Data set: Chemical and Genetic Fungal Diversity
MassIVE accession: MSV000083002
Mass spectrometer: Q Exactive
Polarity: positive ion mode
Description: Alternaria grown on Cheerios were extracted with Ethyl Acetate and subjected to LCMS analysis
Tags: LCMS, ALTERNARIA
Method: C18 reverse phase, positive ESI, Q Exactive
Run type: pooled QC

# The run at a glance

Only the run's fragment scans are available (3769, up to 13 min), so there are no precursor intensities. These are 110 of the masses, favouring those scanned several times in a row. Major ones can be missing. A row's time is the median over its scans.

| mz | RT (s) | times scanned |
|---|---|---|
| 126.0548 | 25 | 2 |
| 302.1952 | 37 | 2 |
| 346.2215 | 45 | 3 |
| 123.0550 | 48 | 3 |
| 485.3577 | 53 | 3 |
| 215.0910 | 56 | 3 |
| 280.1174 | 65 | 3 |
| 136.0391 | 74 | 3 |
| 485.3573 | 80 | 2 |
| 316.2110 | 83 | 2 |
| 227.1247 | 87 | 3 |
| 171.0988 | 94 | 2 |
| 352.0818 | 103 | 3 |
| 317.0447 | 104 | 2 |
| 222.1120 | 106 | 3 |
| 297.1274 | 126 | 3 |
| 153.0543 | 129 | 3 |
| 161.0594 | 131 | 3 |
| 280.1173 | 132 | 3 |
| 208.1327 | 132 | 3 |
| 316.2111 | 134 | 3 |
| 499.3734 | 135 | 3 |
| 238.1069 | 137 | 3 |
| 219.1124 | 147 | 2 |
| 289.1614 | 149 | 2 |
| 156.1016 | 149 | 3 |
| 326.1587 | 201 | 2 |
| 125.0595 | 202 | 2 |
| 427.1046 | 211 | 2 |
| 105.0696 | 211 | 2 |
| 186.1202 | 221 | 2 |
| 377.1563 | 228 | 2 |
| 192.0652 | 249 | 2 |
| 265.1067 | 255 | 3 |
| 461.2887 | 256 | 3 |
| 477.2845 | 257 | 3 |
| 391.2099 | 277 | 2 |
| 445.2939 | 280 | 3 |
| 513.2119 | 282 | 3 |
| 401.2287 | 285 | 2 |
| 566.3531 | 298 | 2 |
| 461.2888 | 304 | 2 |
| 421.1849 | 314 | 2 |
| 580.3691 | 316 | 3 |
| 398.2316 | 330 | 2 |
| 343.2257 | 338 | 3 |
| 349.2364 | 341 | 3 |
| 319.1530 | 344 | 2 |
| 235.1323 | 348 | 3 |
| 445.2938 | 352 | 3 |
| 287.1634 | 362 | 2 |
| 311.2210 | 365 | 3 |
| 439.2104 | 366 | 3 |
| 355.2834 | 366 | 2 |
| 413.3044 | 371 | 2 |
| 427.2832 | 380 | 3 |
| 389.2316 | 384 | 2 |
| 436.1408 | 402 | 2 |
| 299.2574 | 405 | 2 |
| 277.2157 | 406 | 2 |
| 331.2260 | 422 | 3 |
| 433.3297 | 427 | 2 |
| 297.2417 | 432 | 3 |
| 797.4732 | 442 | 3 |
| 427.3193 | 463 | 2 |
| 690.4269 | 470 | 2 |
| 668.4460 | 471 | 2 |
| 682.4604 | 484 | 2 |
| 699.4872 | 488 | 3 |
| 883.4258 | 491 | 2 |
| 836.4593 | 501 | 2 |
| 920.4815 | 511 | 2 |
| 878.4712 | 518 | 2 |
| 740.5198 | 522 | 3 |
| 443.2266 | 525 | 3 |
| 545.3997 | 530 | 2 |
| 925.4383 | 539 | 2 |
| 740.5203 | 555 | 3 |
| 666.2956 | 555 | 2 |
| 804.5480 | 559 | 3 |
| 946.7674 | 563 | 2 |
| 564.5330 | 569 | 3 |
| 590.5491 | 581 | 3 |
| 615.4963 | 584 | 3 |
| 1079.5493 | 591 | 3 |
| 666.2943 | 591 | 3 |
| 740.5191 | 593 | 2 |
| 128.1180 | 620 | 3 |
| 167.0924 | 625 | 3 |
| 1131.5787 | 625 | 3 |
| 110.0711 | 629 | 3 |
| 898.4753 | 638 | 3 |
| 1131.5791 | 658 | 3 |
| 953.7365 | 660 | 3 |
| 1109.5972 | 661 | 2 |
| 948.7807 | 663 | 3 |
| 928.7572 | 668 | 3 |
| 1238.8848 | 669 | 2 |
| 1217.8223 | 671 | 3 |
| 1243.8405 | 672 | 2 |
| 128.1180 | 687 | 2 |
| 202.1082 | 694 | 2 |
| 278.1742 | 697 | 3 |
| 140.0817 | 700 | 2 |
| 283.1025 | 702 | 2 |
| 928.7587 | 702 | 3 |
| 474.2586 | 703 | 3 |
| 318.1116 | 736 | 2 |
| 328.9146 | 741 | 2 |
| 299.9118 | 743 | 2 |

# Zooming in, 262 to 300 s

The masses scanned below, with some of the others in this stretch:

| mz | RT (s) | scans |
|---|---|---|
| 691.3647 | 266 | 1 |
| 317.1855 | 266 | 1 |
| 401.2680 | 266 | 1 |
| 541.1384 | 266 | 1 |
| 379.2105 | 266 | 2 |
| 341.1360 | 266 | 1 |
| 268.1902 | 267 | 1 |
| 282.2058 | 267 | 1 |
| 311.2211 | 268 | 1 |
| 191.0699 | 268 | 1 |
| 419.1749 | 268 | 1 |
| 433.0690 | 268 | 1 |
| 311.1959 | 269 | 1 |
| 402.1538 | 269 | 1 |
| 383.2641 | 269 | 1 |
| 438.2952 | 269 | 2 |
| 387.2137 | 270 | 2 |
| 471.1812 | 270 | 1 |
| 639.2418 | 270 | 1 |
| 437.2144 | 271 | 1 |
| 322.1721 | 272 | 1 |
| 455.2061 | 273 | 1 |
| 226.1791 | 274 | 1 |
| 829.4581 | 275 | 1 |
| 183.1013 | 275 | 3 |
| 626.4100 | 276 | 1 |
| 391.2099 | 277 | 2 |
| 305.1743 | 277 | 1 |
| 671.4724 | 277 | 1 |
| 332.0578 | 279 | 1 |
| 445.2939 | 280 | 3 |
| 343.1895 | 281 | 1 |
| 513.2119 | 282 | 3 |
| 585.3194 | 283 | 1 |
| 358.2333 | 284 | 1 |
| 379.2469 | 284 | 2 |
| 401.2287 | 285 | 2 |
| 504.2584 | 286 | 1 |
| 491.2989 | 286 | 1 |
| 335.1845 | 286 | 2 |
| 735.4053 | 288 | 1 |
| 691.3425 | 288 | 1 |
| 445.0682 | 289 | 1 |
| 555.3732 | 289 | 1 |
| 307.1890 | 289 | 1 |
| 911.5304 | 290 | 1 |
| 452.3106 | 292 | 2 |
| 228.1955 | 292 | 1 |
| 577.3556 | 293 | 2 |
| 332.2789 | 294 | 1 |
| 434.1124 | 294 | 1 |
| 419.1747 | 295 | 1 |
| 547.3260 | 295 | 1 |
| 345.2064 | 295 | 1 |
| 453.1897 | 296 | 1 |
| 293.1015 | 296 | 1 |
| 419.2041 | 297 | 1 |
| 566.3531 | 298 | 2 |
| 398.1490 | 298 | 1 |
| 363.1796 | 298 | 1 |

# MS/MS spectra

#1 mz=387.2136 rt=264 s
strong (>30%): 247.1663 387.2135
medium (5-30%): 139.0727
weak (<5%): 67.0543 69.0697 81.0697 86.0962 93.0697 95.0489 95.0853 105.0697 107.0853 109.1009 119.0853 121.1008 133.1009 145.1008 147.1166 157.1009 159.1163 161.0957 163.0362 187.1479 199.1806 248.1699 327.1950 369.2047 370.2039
Small ions: 147.1166 C11H15+, 145.1008 C11H13+, 119.0853 C9H11+, 107.0853 C8H11+, 95.0853 C7H11+, 86.0962 C5H12N+, 81.0697 C6H9+.

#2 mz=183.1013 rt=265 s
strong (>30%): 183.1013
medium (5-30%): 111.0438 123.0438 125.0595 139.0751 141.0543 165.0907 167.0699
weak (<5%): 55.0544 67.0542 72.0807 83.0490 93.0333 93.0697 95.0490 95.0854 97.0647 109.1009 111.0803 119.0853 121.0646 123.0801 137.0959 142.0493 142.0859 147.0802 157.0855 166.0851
Ion C10H15O3+, likely [M+H]+ of C10H14O3; structure open.
Peak assignments: 55.0544 C4H7+; 67.0542 C5H7+; 83.0490 C5H7O+; 93.0333 C6H5O+ (loss of C4H10O2); 93.0697 C7H9+ (loss of C3H6O3); 95.0490 C6H7O+ (loss of C4H8O2); 95.0854 C7H11+ (loss of C3H4O3); 97.0647 C6H9O+ (loss of C4H6O2); 109.1009 C8H13+ (loss of C2H2O3); 111.0438 C6H7O2+ (loss of C4H8O); 111.0803 C7H11O+ (loss of C3H4O2); 119.0853 C9H11+ (loss of CH2O2 + H2O); 121.0646 C8H9O+ (loss of C2H6O2); 123.0438 C7H7O2+ (loss of C3H8O); 123.0801 C8H11O+ (loss of C2H4O2); 125.0595 C7H9O2+ (loss of C3H6O); 137.0959 C9H13O+ (loss of CH2O2); 139.0751 C8H11O2+ (loss of C2H4O); 141.0543 C7H9O3+ (loss of C3H6); 147.0802 C10H11O+ (loss of 2 H2O); 157.0855 C8H13O3+ (loss of C2H2); 165.0907 C10H13O2+ (loss of H2O); 167.0699 C9H11O3+ (loss of CH4); 183.1013 C10H15O3+ precursor

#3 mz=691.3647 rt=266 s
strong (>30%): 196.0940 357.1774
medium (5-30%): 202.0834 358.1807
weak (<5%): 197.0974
Ion formula probably C36H52N4NaO8+. Class: Carboxylic acids and derivatives.
Peak assignments: 196.0940 C8H15NNaO3+; 202.0834 C10H13NNaO2+

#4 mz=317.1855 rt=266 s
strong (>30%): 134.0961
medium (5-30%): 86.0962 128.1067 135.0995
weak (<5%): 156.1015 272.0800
Ion formula probably C18H25N2O3+. Class: Carboxylic acids and derivatives.
Peak assignments: 86.0962 C5H12N+; 128.1067 C7H14NO+; 134.0961 C9H12N+
Candidates for C18H26N2O4 [M+H-H2O]+, with the chance of each: Simplicilliumtide H, CCC(C)C(NC(C)=O)C(=O)N(C)C(Cc1ccccc1)C(=O)O (0.34); CC(=O)NC(CC(C)C)C(=O)N(C)C(Cc1ccccc1)C(=O)O (in silico) (0.06); something else (0.60)

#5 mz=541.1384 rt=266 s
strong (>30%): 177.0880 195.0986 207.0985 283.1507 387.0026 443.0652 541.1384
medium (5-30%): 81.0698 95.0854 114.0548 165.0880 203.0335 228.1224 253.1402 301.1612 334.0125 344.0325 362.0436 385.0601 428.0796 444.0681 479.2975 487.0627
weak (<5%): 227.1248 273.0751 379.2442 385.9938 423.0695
Ranked ion formulas (unconfirmed): C17H31N2NaO14P+, score 0.60. Top candidate: [M+Na]+ of C17H31N2O14P. Assuming C17H31N2NaO14P+: peaks explained: 443.0652 C11H21N2NaO13P+, 387.0026 C7H13N2NaO13P+, 283.1507 C13H24NaO5+, 253.1402 C12H22NaO4+, 228.1224 C11H18NO4+, 227.1248 C10H20NaO4+, 207.0985 C10H16NaO3+, 195.0986 C9H16NaO3+, 177.0880 C9H14NaO2+, 165.0880 C8H14NaO2+, 114.0548 C5H8NO2+, 95.0854 C7H11+, 81.0698 C6H9+.

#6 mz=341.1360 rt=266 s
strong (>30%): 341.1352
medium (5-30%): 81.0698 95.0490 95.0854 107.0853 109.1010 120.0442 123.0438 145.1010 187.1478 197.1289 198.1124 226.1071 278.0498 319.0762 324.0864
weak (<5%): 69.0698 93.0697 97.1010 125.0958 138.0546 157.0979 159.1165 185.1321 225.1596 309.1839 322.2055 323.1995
Small ions: 159.1165 C12H15+, 145.1010 C11H13+, 138.0546 C7H8NO2+, 125.0958 C8H13O+, 123.0438 C7H7O2+, 109.1010 C8H13+, 107.0853 C8H11+, 97.1010 C7H13+, 95.0854 C7H11+, 95.0490 C6H7O+, 93.0697 C7H9+, 81.0698 C6H9+, 69.0698 C5H9+.

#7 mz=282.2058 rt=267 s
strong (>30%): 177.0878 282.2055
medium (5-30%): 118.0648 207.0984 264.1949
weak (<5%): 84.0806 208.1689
Ion formula probably C16H28NO3+. Another ion of the same compound would help confirm this. Some main peaks are unassigned, so the spectrum may be mixed.

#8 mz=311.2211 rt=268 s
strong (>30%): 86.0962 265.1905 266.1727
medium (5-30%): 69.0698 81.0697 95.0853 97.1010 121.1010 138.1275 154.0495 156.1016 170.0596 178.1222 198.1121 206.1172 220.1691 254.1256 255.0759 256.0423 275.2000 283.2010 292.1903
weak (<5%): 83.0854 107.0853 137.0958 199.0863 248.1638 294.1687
Small ions: 138.1275 C9H16N+, 121.1010 C9H13+, 97.1010 C7H13+, 95.0853 C7H11+, 86.0962 C5H12N+, 81.0697 C6H9+, 69.0698 C5H9+. Possible markers: 86.0962 (leucine or isoleucine immonium).

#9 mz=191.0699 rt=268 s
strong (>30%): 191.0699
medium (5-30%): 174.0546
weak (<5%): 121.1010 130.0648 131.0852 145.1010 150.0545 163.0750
Ion formula C11H11O3+; adduct and structure open. This scan alone may not settle the call.

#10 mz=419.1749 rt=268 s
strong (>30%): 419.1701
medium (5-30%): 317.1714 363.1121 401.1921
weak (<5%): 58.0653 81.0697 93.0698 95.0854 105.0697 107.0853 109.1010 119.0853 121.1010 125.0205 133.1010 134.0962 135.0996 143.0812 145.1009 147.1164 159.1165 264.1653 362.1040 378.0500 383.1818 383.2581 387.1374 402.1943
Mass differences fit C4H8 to 363.1121. Small ions: 159.1165 C12H15+, 147.1164 C11H15+, 145.1009 C11H13+, 143.0812 C6H11N2O2+, 134.0962 C9H12N+, 133.1010 C10H13+, 121.1010 C9H13+, 119.0853 C9H11+, 109.1010 C8H13+, 107.0853 C8H11+, 105.0697 C8H9+, 95.0854 C7H11+, 93.0698 C7H9+, 81.0697 C6H9+.

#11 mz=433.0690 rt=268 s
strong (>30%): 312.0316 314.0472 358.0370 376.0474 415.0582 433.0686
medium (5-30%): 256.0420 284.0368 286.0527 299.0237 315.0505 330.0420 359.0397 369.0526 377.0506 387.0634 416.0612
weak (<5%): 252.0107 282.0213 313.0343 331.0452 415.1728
Likely iron adduct ion: FeC18H21N2O7+.

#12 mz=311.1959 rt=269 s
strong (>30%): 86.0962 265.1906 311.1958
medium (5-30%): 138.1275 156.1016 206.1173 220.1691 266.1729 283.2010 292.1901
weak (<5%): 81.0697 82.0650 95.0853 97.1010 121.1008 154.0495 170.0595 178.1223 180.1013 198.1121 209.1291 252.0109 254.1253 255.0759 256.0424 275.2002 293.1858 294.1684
Ion C16H27N2O4+, likely [M+H]+ of C16H26N2O4; structure open.
Peak assignments: 81.0697 C6H9+; 82.0650 C5H8N+; 86.0962 C5H12N+; 95.0853 C7H11+; 97.1010 C7H13+; 121.1008 C9H13+; 138.1275 C9H16N+; 154.0495 C7H8NO3+; 156.1016 C8H14NO2+; 170.0595 C11H8NO+; 178.1223 C11H16NO+; 180.1013 C10H14NO2+; 198.1121 C10H16NO3+; 206.1173 C12H16NO2+; 220.1691 C14H22NO+ (loss of C2H5NO3); 265.1906 C15H25N2O2+ (loss of CH2O2); 283.2010 C15H27N2O3+ (loss of CO); 293.1858 C16H25N2O3+ (loss of H2O); 294.1684 C16H24NO4+ (loss of NH3); 311.1958 C16H27N2O4+ precursor

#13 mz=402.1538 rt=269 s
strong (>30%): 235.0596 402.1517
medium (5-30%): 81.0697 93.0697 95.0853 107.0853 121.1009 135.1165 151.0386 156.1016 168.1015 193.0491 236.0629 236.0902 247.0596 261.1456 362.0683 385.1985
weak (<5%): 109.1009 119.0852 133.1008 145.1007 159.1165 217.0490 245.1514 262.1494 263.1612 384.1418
Ion C21H24NO7+, likely [M+H]+ of C21H23NO7; structure open.
Peak assignments: 81.0697 C6H9+; 93.0697 C7H9+; 95.0853 C7H11+; 107.0853 C8H11+; 109.1009 C8H13+; 119.0852 C9H11+; 121.1009 C9H13+; 133.1008 C10H13+; 135.1165 C10H15+; 145.1007 C11H13+; 151.0386 C8H7O3+; 156.1016 C8H14NO2+; 159.1165 C12H15+; 168.1015 C9H14NO2+; 193.0491 C10H9O4+; 217.0490 C12H9O4+; 235.0596 C12H11O5+; 247.0596 C13H11O5+; 384.1418 C21H22NO6+ (loss of H2O); 402.1517 C21H24NO7+ precursor

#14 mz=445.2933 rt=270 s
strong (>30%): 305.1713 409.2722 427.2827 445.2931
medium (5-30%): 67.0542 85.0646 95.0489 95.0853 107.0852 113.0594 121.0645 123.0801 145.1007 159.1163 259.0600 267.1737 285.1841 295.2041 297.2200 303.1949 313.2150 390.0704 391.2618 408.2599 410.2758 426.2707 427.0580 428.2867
Ion C27H41O5+, likely [M+H]+ of C27H40O5; structure open. Class: Steroids and steroid derivatives.
Peak assignments: 67.0542 C5H7+; 85.0646 C5H9O+; 95.0489 C6H7O+; 95.0853 C7H11+; 107.0852 C8H11+; 113.0594 C6H9O2+; 121.0645 C8H9O+; 123.0801 C8H11O+; 145.1007 C11H13+; 159.1163 C12H15+; 267.1737 C19H23O+; 285.1841 C19H25O2+; 295.2041 C21H27O+; 297.2200 C21H29O+; 303.1949 C19H27O3+; 313.2150 C21H29O2+; 391.2618 C27H35O2+ (loss of 3 H2O); 409.2722 C27H37O3+ (loss of 2 H2O); 427.2827 C27H39O4+ (loss of H2O); 445.2931 C27H41O5+ precursor

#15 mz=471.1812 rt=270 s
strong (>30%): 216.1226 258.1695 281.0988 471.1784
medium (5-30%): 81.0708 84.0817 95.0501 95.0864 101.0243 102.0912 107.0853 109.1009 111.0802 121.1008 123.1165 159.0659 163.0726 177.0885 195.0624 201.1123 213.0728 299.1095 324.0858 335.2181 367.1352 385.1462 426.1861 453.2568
Small ions: 123.1165 C9H15+, 121.1008 C9H13+, 111.0802 C7H11O+, 109.1009 C8H13+, 107.0853 C8H11+, 102.0912 C5H12NO+.

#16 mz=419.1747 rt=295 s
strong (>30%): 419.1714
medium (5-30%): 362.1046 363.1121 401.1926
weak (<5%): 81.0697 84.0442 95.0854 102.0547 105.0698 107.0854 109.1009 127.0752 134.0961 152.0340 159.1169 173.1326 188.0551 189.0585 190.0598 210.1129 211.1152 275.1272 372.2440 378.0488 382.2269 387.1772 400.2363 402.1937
Mass differences fit C4H8 to 363.1121. Small ions: 173.1326 C13H17+, 159.1169 C12H15+, 134.0961 C9H12N+, 127.0752 C7H11O2+, 109.1009 C8H13+, 107.0854 C8H11+, 105.0698 C8H9+, 102.0547 C4H8NO2+, 95.0854 C7H11+, 84.0442 C4H6NO+, 81.0697 C6H9+. Possible markers: 84.0442 (glutamate or glutamine fragment).

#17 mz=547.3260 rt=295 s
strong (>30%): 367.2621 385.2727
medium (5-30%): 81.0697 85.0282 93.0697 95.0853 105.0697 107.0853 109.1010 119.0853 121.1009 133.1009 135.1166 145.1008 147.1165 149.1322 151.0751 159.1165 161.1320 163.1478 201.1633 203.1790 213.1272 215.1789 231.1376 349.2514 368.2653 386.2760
Ion C31H47O8+, likely [M+H]+ of C31H46O8; structure open.
Peak assignments: 81.0697 C6H9+; 85.0282 C4H5O2+; 93.0697 C7H9+; 95.0853 C7H11+; 105.0697 C8H9+; 107.0853 C8H11+; 109.1010 C8H13+; 119.0853 C9H11+; 121.1009 C9H13+; 133.1009 C10H13+; 135.1166 C10H15+; 145.1008 C11H13+; 147.1165 C11H15+; 149.1322 C11H17+; 151.0751 C9H11O2+; 159.1165 C12H15+; 161.1320 C12H17+; 163.1478 C12H19+; 201.1633 C15H21+; 203.1790 C15H23+; 213.1272 C15H17O+; 215.1789 C16H23+; 231.1376 C15H19O2+; 349.2514 C25H33O+; 367.2621 C25H35O2+; 385.2727 C25H37O3+

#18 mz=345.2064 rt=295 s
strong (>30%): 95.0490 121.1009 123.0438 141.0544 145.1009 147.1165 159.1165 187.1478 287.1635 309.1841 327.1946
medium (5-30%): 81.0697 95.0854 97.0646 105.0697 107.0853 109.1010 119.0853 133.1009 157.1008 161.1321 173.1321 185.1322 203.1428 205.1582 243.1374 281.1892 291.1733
Ranked ion formulas (unconfirmed): C21H29O4+, score 0.86. Assuming C21H29O4+: peaks explained: 327.1946 C21H27O3+, 309.1841 C21H25O2+, 291.1733 C21H23O+, 287.1635 C18H23O3+, 281.1892 C20H25O+, 243.1374 C16H19O2+, 205.1582 C14H21O+, 203.1428 C14H19O+, 187.1478 C14H19+, 185.1322 C14H17+, 173.1321 C13H17+, 161.1321 C12H17+, 159.1165 C12H15+, 157.1008 C12H13+, 147.1165 C11H15+, 145.1009 C11H13+, 141.0544 C7H9O3+, 133.1009 C10H13+, 123.0438 C7H7O2+, 121.1009 C9H13+, 119.0853 C9H11+, 109.1010 C8H13+, 107.0853 C8H11+, 105.0697 C8H9+, 97.0646 C6H9O+, 95.0854 C7H11+, 95.0490 C6H7O+, 81.0697 C6H9+. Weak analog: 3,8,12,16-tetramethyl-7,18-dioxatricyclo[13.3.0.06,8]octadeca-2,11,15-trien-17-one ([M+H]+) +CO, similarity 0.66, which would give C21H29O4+.

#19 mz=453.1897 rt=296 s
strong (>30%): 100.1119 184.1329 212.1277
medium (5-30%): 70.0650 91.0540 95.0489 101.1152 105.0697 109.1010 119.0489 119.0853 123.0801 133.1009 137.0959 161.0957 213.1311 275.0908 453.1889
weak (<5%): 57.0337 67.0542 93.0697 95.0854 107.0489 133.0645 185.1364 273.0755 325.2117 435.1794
Small ions: 137.0959 C9H13O+, 133.1009 C10H13+, 123.0801 C8H11O+, 119.0853 C9H11+, 109.1010 C8H13+, 105.0697 C8H9+, 100.1119 C6H14N+, 95.0489 C6H7O+, 91.0540 C7H7+, 70.0650 C4H8N+. Possible markers: 70.0650 (proline immonium). Ranked ion formulas (unconfirmed): C18H33N2O9S+, score 0.11.

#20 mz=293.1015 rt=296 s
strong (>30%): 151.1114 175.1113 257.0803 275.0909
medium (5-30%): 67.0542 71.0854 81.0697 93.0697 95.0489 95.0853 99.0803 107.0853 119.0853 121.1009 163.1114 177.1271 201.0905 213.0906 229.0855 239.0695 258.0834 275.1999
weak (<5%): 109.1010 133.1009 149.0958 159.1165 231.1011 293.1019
Tentatively Altenuene, COc1cc(O)c2c(c1)C1=CC(O)C(O)CC1(C)OC2=O or a related isomer (C15H16O6, [M+H]+).
Peak assignments: 67.0542 C5H7+; 71.0854 C5H11+; 81.0697 C6H9+; 93.0697 C7H9+; 95.0489 C6H7O+; 95.0853 C7H11+; 99.0803 C6H11O+; 107.0853 C8H11+; 109.1010 C8H13+; 119.0853 C9H11+; 121.1009 C9H13+; 133.1009 C10H13+; 149.0958 C10H13O+; 159.1165 C12H15+; 163.1114 C11H15O+; 175.1113 C12H15O+; 177.1271 C12H17O+; 201.0905 C13H13O2+ (loss of C2H4O4); 213.0906 C14H13O2+ (loss of CH4O4); 229.0855 C14H13O3+ (loss of CH2O2 + H2O); 231.1011 C14H15O3+ (loss of CH2O3); 239.0695 C15H11O3+ (loss of 3 H2O); 257.0803 C15H13O4+ (loss of 2 H2O); 275.0909 C15H15O5+ (loss of H2O); 293.1019 C15H17O6+ precursor
Candidates for C15H16O6 [M+H]+, with the chance of each: Altenuene, COc1cc(O)c2c(c1)C1=CC(O)C(O)CC1(C)OC2=O (0.37); something else (0.63)

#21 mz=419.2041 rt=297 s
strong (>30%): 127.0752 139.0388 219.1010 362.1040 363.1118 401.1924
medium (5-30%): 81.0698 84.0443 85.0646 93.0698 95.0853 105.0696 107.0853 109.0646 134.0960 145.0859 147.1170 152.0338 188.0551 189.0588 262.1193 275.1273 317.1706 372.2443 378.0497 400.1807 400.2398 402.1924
Ion C21H32NaO7+, likely [M+Na]+ of C21H32O7; structure open. This scan alone may not settle the call.
Peak assignments: 81.0698 C6H9+; 85.0646 C5H9O+; 93.0698 C7H9+; 95.0853 C7H11+; 105.0696 C8H9+; 107.0853 C8H11+; 109.0646 C7H9O+; 127.0752 C7H11O2+; 139.0388 C7H7O3+; 145.0859 C7H13O3+; 147.1170 C11H15+; 219.1010 C13H15O3+; 262.1193 C15H18O4+•; 275.1273 C16H19O4+; 317.1706 C17H26NaO4+; 401.1924 C21H30NaO6+ (loss of H2O)

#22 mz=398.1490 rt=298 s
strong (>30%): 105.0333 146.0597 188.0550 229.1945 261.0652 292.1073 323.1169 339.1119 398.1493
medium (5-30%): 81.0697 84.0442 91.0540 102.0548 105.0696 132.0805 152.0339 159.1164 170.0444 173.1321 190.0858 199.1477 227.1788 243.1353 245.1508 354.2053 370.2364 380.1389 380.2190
[M+H]+ of C24H19N3O3; best candidate, uncertain: benzomalvin E, CN1C(=O)c2ccccc2-n2c(nc3ccccc3c2=O)C1C(O)c1ccccc1. Class: Pyrimidodiazepines.
Peak assignments: 81.0697 C6H9+; 84.0442 C4H6NO+; 91.0540 C7H7+; 102.0548 C4H8NO2+; 105.0333 C7H5O+; 105.0696 C8H9+; 132.0805 C9H10N+; 146.0597 C9H8NO+; 152.0339 C7H6NO3+; 190.0858 C11H12NO2+; 261.0652 C16H9N2O2+; 292.1073 C17H14N3O2+; 323.1169 C22H15N2O+ (loss of C2H5NO2); 339.1119 C22H15N2O2+ (loss of C2H5NO); 380.1389 C24H18N3O2+ (loss of H2O); 398.1493 C24H20N3O3+ precursor
Candidates for C24H19N3O3 [M+H]+, with the chance of each: benzomalvin E, CN1C(=O)c2ccccc2-n2c(nc3ccccc3c2=O)C1C(O)c1ccccc1 (0.60); something else (0.40)

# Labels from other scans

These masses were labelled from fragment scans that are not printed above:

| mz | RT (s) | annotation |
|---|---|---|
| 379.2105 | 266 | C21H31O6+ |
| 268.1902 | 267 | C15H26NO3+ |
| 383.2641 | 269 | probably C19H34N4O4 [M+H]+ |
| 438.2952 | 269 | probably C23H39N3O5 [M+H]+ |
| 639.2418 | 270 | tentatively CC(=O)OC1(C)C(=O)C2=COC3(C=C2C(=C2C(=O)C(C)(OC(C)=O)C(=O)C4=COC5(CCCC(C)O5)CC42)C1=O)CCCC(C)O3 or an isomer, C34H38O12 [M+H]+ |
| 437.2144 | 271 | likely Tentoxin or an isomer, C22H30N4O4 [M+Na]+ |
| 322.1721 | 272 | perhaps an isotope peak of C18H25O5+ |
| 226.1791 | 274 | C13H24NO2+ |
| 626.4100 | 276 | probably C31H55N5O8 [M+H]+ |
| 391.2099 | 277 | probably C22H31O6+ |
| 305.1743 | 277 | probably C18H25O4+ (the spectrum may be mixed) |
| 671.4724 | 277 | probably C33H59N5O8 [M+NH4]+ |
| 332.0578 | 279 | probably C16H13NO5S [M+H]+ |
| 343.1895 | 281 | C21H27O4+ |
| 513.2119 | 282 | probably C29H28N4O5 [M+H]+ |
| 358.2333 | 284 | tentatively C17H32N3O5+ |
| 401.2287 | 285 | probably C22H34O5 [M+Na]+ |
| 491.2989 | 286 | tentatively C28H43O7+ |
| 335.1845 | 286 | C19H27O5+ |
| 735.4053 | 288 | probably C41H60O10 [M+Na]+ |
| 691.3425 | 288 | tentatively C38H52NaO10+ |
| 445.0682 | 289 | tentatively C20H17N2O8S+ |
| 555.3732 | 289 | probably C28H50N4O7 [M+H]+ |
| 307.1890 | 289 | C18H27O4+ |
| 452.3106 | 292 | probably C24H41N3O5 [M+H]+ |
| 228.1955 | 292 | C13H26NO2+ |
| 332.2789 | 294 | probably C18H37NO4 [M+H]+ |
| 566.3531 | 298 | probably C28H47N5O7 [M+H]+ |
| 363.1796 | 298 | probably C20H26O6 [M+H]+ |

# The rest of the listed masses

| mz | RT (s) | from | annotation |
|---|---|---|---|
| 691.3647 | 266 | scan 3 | tentatively C36H52N4NaO8+ |
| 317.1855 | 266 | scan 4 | tentatively C18H25N2O3+ |
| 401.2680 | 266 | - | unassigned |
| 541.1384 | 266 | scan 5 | unassigned |
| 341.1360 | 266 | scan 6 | unassigned |
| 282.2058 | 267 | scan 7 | tentatively C16H28NO3+ (the spectrum may be mixed) |
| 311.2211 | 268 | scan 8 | unassigned |
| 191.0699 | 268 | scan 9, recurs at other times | probably C11H11O3+ (perhaps background, or a peak's tail) |
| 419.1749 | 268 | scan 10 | unassigned |
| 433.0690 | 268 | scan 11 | probably an iron adduct ion |
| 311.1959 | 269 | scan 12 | probably C16H26N2O4 [M+H]+ |
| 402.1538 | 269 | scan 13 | probably C21H23NO7 [M+H]+ |
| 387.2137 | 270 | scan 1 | unassigned |
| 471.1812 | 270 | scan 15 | unassigned |
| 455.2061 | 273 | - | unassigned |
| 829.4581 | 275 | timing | probably [2M+H]+ of the molecule that gives 437.2144 (likely Tentoxin or an isomer) |
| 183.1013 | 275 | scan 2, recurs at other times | probably C10H14O3 [M+H]+ (perhaps background, or a peak's tail) |
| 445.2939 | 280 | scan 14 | probably C27H40O5 [M+H]+ |
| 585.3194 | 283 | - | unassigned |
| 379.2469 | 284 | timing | probably [M+H]+ of the molecule that gives 401.2287 (C22H34O5) |
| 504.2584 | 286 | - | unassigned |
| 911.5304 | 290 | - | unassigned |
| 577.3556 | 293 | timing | probably [M+Na]+ of the molecule that gives 555.3732 (C28H50N4O7) |
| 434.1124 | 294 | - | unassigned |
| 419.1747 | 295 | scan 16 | unassigned |
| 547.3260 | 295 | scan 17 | probably C31H46O8 [M+H]+ |
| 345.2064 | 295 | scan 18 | unassigned |
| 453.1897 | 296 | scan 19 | unassigned |
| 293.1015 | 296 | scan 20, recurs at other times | tentatively Altenuene or an isomer, C15H16O6 [M+H]+ (perhaps background, or a peak's tail) |
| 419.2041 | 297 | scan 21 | probably C21H32O7 [M+Na]+ |
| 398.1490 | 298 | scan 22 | tentatively benzomalvin E, C24H19N3O3 [M+H]+ |

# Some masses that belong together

- At 271 s, 2 masses probably come from one molecule, likely Tentoxin or an isomer (C22H30N4O4): 437.2144 [M+Na]+ and 829.4581 [2M+H]+.
- At 285 s, 2 masses probably come from one molecule, C22H34O5: 401.2287 [M+Na]+ and 379.2469 [M+H]+.
- At 289 s, 2 masses probably come from one molecule, C28H50N4O7: 555.3732 [M+H]+ and 577.3556 [M+Na]+.